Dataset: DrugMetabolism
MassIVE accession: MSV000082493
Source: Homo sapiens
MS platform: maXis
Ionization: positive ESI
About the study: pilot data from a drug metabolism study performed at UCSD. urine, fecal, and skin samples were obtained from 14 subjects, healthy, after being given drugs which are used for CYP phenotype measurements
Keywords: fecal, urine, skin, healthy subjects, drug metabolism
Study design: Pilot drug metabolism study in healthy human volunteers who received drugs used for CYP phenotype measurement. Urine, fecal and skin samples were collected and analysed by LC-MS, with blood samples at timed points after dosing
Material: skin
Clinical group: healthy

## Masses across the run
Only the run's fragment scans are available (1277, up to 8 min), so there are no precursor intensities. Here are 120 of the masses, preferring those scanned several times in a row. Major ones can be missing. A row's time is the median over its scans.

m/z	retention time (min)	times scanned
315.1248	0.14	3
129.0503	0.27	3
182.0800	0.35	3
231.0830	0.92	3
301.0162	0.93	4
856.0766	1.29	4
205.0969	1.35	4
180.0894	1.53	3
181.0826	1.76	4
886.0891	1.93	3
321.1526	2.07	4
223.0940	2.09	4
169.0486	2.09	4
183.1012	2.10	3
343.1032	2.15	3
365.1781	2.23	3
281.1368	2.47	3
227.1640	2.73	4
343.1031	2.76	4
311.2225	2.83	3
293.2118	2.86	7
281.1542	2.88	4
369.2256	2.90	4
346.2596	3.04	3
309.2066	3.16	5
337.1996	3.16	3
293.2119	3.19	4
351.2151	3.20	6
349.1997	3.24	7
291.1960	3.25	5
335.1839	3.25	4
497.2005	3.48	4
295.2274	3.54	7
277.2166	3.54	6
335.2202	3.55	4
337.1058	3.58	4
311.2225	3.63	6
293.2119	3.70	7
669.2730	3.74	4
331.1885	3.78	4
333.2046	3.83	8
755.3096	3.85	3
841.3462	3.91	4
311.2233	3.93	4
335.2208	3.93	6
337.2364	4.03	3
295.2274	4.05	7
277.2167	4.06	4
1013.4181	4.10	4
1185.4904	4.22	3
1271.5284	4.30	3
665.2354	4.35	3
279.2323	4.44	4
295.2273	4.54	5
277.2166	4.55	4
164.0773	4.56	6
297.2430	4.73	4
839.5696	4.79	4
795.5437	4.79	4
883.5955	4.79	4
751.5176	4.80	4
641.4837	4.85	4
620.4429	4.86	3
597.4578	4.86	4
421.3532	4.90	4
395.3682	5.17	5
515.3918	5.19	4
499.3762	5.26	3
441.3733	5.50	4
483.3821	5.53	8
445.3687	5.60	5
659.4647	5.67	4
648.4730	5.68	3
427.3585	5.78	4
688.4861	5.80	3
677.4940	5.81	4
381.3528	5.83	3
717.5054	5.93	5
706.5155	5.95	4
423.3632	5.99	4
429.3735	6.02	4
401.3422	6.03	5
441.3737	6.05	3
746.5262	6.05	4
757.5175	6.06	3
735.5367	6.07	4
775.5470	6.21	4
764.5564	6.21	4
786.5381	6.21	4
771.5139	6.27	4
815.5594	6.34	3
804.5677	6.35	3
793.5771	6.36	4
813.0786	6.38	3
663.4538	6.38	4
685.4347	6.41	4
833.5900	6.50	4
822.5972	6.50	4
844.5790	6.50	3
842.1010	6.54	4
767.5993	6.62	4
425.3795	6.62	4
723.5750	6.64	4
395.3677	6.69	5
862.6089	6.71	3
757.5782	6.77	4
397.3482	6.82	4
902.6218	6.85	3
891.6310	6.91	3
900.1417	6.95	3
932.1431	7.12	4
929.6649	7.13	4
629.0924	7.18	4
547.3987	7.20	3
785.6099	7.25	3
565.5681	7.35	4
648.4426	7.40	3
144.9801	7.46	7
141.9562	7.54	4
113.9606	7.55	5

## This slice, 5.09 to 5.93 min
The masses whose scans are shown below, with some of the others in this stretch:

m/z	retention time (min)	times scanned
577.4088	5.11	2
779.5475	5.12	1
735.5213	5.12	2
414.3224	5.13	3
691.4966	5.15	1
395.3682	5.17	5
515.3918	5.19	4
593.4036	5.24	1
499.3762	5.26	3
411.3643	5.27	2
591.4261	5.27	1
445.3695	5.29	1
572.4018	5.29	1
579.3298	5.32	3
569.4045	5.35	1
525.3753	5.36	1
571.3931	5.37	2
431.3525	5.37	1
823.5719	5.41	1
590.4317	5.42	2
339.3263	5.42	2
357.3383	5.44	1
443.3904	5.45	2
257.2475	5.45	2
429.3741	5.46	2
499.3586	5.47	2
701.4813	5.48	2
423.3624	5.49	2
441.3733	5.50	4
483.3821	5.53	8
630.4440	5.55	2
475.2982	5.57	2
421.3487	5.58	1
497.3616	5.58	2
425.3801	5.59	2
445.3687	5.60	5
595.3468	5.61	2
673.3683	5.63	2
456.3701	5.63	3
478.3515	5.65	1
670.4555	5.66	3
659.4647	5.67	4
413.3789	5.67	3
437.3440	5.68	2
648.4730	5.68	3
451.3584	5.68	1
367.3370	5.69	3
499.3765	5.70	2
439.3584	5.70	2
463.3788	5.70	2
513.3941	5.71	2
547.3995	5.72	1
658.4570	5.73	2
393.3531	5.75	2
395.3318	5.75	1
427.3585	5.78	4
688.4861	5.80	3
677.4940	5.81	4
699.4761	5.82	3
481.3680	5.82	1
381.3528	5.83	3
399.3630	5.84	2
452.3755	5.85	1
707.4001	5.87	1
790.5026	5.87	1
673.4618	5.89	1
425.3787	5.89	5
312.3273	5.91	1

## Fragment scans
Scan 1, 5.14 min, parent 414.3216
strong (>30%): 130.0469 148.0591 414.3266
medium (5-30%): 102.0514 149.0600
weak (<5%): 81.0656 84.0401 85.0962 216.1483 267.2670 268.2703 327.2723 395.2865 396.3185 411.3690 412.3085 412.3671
[M+H]+ of Glu-C18:0 (C23H43NO5); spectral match. CCCCCCCCCCCCCCCCCC(=O)NC(CCC(=O)O)C(=O)O Chain isomers are possible.
Peaks:
267.2670 C18H35O+ (loss of C5H9NO4)
148.0591 C5H10NO4+

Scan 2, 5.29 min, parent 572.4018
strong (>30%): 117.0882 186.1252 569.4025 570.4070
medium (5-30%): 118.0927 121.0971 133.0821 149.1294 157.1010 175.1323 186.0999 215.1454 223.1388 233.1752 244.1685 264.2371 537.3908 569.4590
By mass alone: 157.1010 C12H13+.

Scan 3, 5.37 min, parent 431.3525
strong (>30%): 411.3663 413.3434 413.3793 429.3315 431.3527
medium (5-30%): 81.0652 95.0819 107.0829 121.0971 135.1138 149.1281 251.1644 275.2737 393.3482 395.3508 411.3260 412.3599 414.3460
Best ion formula, uncertain: C28H47O3+. Much of the strong signal is not assigned to this ion.

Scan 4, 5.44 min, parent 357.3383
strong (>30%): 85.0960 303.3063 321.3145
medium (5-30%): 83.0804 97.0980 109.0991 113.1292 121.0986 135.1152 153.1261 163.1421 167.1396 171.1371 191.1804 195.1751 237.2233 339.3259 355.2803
Likely formula C22H44O3 ([M+H]+, ion C22H45O3+). (p = 0.96). Likely class: Fatty Acyls.
Peaks:
339.3259 C22H43O2+ (loss of H2O)
321.3145 C22H41O+ (loss of 2 H2O)
303.3063 C22H39+ (loss of 3 H2O)
195.1751 C13H23O+
191.1804 C14H23+
171.1371 C10H19O2+ (loss of C12H26O)
153.1261 C10H17O+
135.1152 C10H15+
109.0991 C8H13+

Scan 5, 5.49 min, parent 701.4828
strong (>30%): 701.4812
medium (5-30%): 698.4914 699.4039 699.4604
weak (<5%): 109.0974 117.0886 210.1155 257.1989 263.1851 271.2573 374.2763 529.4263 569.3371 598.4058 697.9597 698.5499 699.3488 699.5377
Best ion formula, uncertain: C36H70NaO11+. A better scan would help confirm this.

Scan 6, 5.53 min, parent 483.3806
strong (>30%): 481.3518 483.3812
The ion is C30H52NaO3+. A better scan would help confirm this.

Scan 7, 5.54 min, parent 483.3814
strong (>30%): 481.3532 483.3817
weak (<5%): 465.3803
Best ion formula, uncertain: C30H52NaO3+. A better scan would help confirm this.

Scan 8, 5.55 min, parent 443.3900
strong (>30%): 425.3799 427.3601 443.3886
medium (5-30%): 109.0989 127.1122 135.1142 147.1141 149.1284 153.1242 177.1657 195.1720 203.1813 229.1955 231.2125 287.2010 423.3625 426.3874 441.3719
The ion is C30H51O2+.

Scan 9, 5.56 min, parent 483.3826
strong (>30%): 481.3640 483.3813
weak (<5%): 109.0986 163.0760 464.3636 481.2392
Best ion formula, uncertain: C30H52NaO3+. A better scan would help confirm this.

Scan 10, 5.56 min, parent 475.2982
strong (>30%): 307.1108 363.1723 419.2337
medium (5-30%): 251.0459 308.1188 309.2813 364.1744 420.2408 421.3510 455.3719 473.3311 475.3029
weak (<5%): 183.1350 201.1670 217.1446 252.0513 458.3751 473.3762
Best ion formula, uncertain: C28H44O4P+. (p = 0.62).
Peaks:
419.2337 C24H36O4P+ (loss of C4H8)
363.1723 C20H28O4P+ (loss of C8H16)
307.1108 C16H20O4P+ (loss of C12H24)
Ranked candidates for C28H43O4P [M+H]+:
bis(2,4-ditert-butylphenyl) hydrogen phosphate, CC(C)(C)c1ccc(OP(=O)(O)Oc2ccc(C(C)(C)C)cc2C(C)(C)C)c(C(C)(C)C)c1, p=0.34
bis(2,3-ditert-butylphenyl) hydrogen phosphate, CC(C)(C)c1cccc(OP(=O)(O)Oc2cccc(C(C)(C)C)c2C(C)(C)C)c1C(C)(C)C, p=0.04
bis(3,5-ditert-butylphenyl) hydrogen phosphate, CC(C)(C)c1cc(OP(=O)(O)Oc2cc(C(C)(C)C)cc(C(C)(C)C)c2)cc(C(C)(C)C)c1, p=0.04
something else, p=0.58

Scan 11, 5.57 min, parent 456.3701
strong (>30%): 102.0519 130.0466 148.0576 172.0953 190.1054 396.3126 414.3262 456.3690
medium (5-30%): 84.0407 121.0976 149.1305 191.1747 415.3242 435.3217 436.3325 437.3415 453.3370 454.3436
Likely formula C26H49NO5 ([M+H]+, ion C26H50NO5+).

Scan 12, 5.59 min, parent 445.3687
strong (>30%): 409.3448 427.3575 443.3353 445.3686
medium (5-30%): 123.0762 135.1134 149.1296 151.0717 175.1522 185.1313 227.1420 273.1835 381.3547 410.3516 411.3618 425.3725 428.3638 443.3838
The ion is C29H49O3+. A better scan would help confirm this.

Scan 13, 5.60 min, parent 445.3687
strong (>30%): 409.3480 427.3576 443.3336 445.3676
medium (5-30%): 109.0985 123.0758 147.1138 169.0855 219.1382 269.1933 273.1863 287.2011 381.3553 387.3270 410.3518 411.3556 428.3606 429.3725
Best ion formula, uncertain: C29H49O3+. (p = 0.62).
Peaks:
445.3676 C29H49O3+ (precursor)
427.3576 C29H47O2+ (loss of H2O)
409.3480 C29H45O+ (loss of 2 H2O)
387.3270 C26H43O2+ (loss of C3H6O)
287.2011 C19H27O2+ (loss of C10H22O)
273.1863 C18H25O2+ (loss of C11H24O)
219.1382 C14H19O2+
169.0855 C9H13O3+
Ranked candidates for C29H48O3 [M+H]+:
23-methylergosta-7, 22-diene-3beta, 5alpha, 6beta-triol, CC(=CC(C)C1CCC2C3=CC(O)C4(O)CC(O)CCC4(C)C3CCC21C)C(C)C(C)C, p=0.09
CCC(CCC(C)C1CCC2C1(C)CCC1C23C=CC2(CC(O)CCC12C)OO3)C(C)C, p=0.08
something else, p=0.83

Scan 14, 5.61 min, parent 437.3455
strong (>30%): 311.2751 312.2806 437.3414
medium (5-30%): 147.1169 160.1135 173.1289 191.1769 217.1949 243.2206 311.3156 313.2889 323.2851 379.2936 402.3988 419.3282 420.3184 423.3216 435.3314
Best ion formula, uncertain: C30H45O2+. A better scan would help confirm this. (p = 0.73).
Peaks:
437.3414 C30H45O2+ (precursor)
423.3216 C29H43O2+ (loss of CH2)
419.3282 C30H43O+ (loss of H2O)
313.2889 C23H37+ (loss of C7H8O2)
311.2751 C23H35+ (loss of C7H10O2)
217.1949 C16H25+
191.1769 C14H23+
147.1169 C11H15+

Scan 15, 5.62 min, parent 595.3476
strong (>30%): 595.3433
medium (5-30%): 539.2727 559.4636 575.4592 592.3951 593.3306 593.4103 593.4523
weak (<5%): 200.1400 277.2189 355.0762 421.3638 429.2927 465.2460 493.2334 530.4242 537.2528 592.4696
Best ion formula, uncertain: C30H52NaO10+. Another ion of the same compound would help confirm this.

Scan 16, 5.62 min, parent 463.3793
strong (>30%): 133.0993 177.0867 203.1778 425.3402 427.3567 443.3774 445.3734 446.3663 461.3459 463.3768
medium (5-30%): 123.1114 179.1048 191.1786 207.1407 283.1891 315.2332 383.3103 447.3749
Best ion formula, uncertain: C29H51O4+. A better scan would help confirm this.

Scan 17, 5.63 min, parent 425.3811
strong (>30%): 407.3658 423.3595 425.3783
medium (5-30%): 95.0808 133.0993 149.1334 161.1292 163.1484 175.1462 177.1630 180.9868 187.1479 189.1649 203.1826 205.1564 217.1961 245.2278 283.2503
Best ion formula, uncertain: C30H49O+. (p = 0.86).
Peaks:
425.3783 C30H49O+ (precursor)
407.3658 C30H47+ (loss of H2O)
245.2278 C18H29+ (loss of C12H20O)
217.1961 C16H25+
205.1564 C14H21O+
189.1649 C14H21+
187.1479 C14H19+
177.1630 C13H21+
175.1462 C13H19+
163.1484 C12H19+
149.1334 C11H17+
133.0993 C10H13+

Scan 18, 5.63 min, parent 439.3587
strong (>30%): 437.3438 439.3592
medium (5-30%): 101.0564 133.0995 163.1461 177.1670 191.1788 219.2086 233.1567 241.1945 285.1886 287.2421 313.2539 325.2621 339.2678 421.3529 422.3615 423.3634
The ion is C30H47O2+. A better scan would help confirm this.

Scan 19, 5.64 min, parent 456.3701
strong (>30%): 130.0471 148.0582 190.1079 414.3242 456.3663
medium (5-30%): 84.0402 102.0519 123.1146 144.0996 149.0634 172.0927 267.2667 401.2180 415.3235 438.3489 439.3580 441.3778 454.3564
Likely formula C26H49NO5 ([M+H]+, ion C26H50NO5+).

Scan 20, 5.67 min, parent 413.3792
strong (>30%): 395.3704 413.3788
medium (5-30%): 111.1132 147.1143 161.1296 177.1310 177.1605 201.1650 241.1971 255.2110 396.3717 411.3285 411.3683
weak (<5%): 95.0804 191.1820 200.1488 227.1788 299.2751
The ion is C29H49O+. A better scan would help confirm this.

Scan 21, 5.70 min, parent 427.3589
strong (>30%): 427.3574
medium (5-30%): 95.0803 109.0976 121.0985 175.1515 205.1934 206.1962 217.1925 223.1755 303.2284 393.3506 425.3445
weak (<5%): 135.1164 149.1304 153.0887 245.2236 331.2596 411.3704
Best ion formula, uncertain: C29H47O2+.

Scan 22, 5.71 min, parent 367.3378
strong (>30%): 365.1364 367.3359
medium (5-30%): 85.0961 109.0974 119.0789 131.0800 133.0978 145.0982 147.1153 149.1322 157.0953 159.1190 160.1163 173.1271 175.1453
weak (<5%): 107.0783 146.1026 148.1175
Best ion formula, uncertain: C27H43+. A better scan would help confirm this.

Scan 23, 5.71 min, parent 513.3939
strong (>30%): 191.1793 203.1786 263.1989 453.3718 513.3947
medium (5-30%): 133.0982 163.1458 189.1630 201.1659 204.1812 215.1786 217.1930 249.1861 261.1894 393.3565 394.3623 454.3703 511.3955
The ion is C33H53O4+. (p = 1.00).
Peaks:
513.3947 C33H53O4+ (precursor)
453.3718 C31H49O2+ (loss of C2H4O2)
263.1989 C17H27O2+
249.1861 C16H25O2+
217.1930 C16H25+
215.1786 C16H23+
203.1786 C15H23+
191.1793 C14H23+
189.1630 C14H21+
163.1458 C12H19+

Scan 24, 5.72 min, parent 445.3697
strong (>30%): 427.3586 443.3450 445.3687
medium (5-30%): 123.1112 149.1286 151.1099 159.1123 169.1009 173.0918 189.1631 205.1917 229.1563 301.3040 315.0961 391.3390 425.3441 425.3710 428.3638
The ion is C29H49O3+. A better scan would help confirm this.

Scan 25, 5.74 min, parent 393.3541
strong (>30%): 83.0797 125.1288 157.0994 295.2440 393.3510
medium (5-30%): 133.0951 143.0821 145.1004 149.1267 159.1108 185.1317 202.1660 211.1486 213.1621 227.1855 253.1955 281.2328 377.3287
The ion is C29H45+. A better scan would help confirm this.

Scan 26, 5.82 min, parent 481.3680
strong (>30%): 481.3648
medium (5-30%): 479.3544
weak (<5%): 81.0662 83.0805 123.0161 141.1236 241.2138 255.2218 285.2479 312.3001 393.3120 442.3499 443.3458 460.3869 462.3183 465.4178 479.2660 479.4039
No annotation.

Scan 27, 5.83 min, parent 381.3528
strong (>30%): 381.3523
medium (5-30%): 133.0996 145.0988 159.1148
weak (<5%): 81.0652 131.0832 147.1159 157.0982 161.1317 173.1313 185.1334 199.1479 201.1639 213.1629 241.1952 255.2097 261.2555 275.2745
The ion is C28H45+. (p = 0.97).
Peaks:
381.3523 C28H45+ (precursor)
275.2745 C20H35+ (loss of C8H10)
261.2555 C19H33+ (loss of C9H12)
255.2097 C19H27+ (loss of C9H18)
241.1952 C18H25+ (loss of C10H20)
213.1629 C16H21+ (loss of C12H24)
201.1639 C15H21+ (loss of C13H24)
199.1479 C15H19+ (loss of C13H26)
185.1334 C14H17+ (loss of C14H28)
173.1313 C13H17+
161.1317 C12H17+
159.1148 C12H15+
147.1159 C11H15+
133.0996 C10H13+
131.0832 C10H11+

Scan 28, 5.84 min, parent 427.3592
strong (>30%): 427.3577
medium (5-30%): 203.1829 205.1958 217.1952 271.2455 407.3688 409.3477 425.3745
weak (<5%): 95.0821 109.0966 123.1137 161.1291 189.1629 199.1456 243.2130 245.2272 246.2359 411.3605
Best ion formula, uncertain: C29H47O2+.

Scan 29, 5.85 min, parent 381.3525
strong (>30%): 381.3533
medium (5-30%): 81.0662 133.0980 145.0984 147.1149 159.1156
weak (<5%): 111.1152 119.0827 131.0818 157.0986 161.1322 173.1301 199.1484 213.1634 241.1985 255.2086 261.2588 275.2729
The ion is C28H45+. (p = 0.97).
Peaks:
381.3533 C28H45+ (precursor)
275.2729 C20H35+ (loss of C8H10)
261.2588 C19H33+ (loss of C9H12)
255.2086 C19H27+ (loss of C9H18)
213.1634 C16H21+ (loss of C12H24)
199.1484 C15H19+ (loss of C13H26)
173.1301 C13H17+
161.1322 C12H17+
159.1156 C12H15+
147.1149 C11H15+
111.1152 C8H15+

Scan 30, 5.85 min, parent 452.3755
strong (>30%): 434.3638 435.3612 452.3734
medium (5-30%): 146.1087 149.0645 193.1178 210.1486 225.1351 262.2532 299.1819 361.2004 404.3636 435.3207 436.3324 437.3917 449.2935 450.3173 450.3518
Best ion formula, uncertain: C27H50NO4+. (p = 0.58).
Peaks:
452.3734 C27H50NO4+ (precursor)
434.3638 C27H48NO3+ (loss of H2O)
262.2532 C18H32N+ (loss of C9H18O4)
210.1486 C12H20NO2+

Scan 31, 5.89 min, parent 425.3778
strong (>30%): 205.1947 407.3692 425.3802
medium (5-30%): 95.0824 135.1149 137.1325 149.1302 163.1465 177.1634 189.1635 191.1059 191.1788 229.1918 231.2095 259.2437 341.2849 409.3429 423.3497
The ion is C30H49O+. (p = 0.96).
Peaks:
425.3802 C30H49O+ (precursor)
409.3429 C29H45O+ (loss of CH4)
407.3692 C30H47+ (loss of H2O)
341.2849 C24H37O+ (loss of C6H12)
259.2437 C19H31+ (loss of C11H18O)
231.2095 C17H27+ (loss of C13H22O)
229.1918 C17H25+ (loss of C13H24O)
205.1947 C15H25+
191.1788 C14H23+
189.1635 C14H21+
177.1634 C13H21+
163.1465 C12H19+
149.1302 C11H17+
137.1325 C10H17+
135.1149 C10H15+

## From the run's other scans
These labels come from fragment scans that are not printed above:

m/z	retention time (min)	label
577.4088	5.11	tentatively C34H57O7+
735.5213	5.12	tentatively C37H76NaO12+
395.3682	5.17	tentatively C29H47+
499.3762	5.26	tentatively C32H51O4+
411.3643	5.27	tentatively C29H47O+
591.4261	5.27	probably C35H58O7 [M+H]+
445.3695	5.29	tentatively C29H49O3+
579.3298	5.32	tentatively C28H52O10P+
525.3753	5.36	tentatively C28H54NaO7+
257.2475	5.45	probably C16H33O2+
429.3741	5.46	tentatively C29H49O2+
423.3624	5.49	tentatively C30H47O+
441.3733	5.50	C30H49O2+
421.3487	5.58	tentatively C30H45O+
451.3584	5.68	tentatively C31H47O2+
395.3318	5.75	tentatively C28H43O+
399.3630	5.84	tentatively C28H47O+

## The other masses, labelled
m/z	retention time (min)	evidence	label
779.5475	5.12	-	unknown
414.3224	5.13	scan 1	putatively Glu-C18:0 or an isomer, C23H43NO5 [M+H]+
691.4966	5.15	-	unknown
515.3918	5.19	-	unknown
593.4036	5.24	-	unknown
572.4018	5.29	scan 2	unknown
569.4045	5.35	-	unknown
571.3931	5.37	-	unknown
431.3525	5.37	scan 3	tentatively C28H47O3+ (the spectrum may be mixed)
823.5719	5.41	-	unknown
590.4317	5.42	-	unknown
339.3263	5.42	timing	probably [M+H-H2O]+ of the molecule that gives 357.3383 (C22H44O3)
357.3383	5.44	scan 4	probably C22H44O3 [M+H]+
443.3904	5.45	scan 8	probably C30H51O2+
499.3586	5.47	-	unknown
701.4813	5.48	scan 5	tentatively C36H70NaO11+
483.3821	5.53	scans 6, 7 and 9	probably C30H52NaO3+
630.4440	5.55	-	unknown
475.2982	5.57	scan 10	tentatively C28H44O4P+
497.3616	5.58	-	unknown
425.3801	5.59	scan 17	tentatively C30H49O+
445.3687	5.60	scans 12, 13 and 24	probably C29H49O3+
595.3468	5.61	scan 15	tentatively C30H52NaO10+
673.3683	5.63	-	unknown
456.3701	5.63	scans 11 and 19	probably C26H49NO5 [M+H]+
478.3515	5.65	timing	probably [M+Na]+ of the molecule that gives 456.3701 (C26H49NO5)
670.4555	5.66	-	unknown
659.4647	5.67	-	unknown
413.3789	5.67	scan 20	probably C29H49O+
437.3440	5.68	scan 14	tentatively C30H45O2+
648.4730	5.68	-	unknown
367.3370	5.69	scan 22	tentatively C27H43+
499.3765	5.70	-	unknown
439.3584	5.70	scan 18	probably C30H47O2+
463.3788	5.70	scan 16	tentatively C29H51O4+
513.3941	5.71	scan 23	C33H53O4+
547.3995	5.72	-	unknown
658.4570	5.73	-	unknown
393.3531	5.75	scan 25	probably C29H45+
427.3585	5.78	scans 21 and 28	tentatively C29H47O2+
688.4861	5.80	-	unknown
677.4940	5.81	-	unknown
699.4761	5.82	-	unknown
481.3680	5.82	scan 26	unknown
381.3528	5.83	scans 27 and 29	C28H45+
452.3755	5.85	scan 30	tentatively C27H50NO4+
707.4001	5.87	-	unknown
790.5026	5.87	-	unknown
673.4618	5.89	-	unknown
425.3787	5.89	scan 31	C30H49O+
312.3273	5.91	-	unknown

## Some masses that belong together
- At 5.44 min, 2 masses probably come from one molecule, C22H44O3: 357.3383 [M+H]+ and 339.3263 [M+H-H2O]+.
- At 5.63 min, 2 masses probably come from one molecule, C26H49NO5: 456.3701 [M+H]+ and 478.3515 [M+Na]+.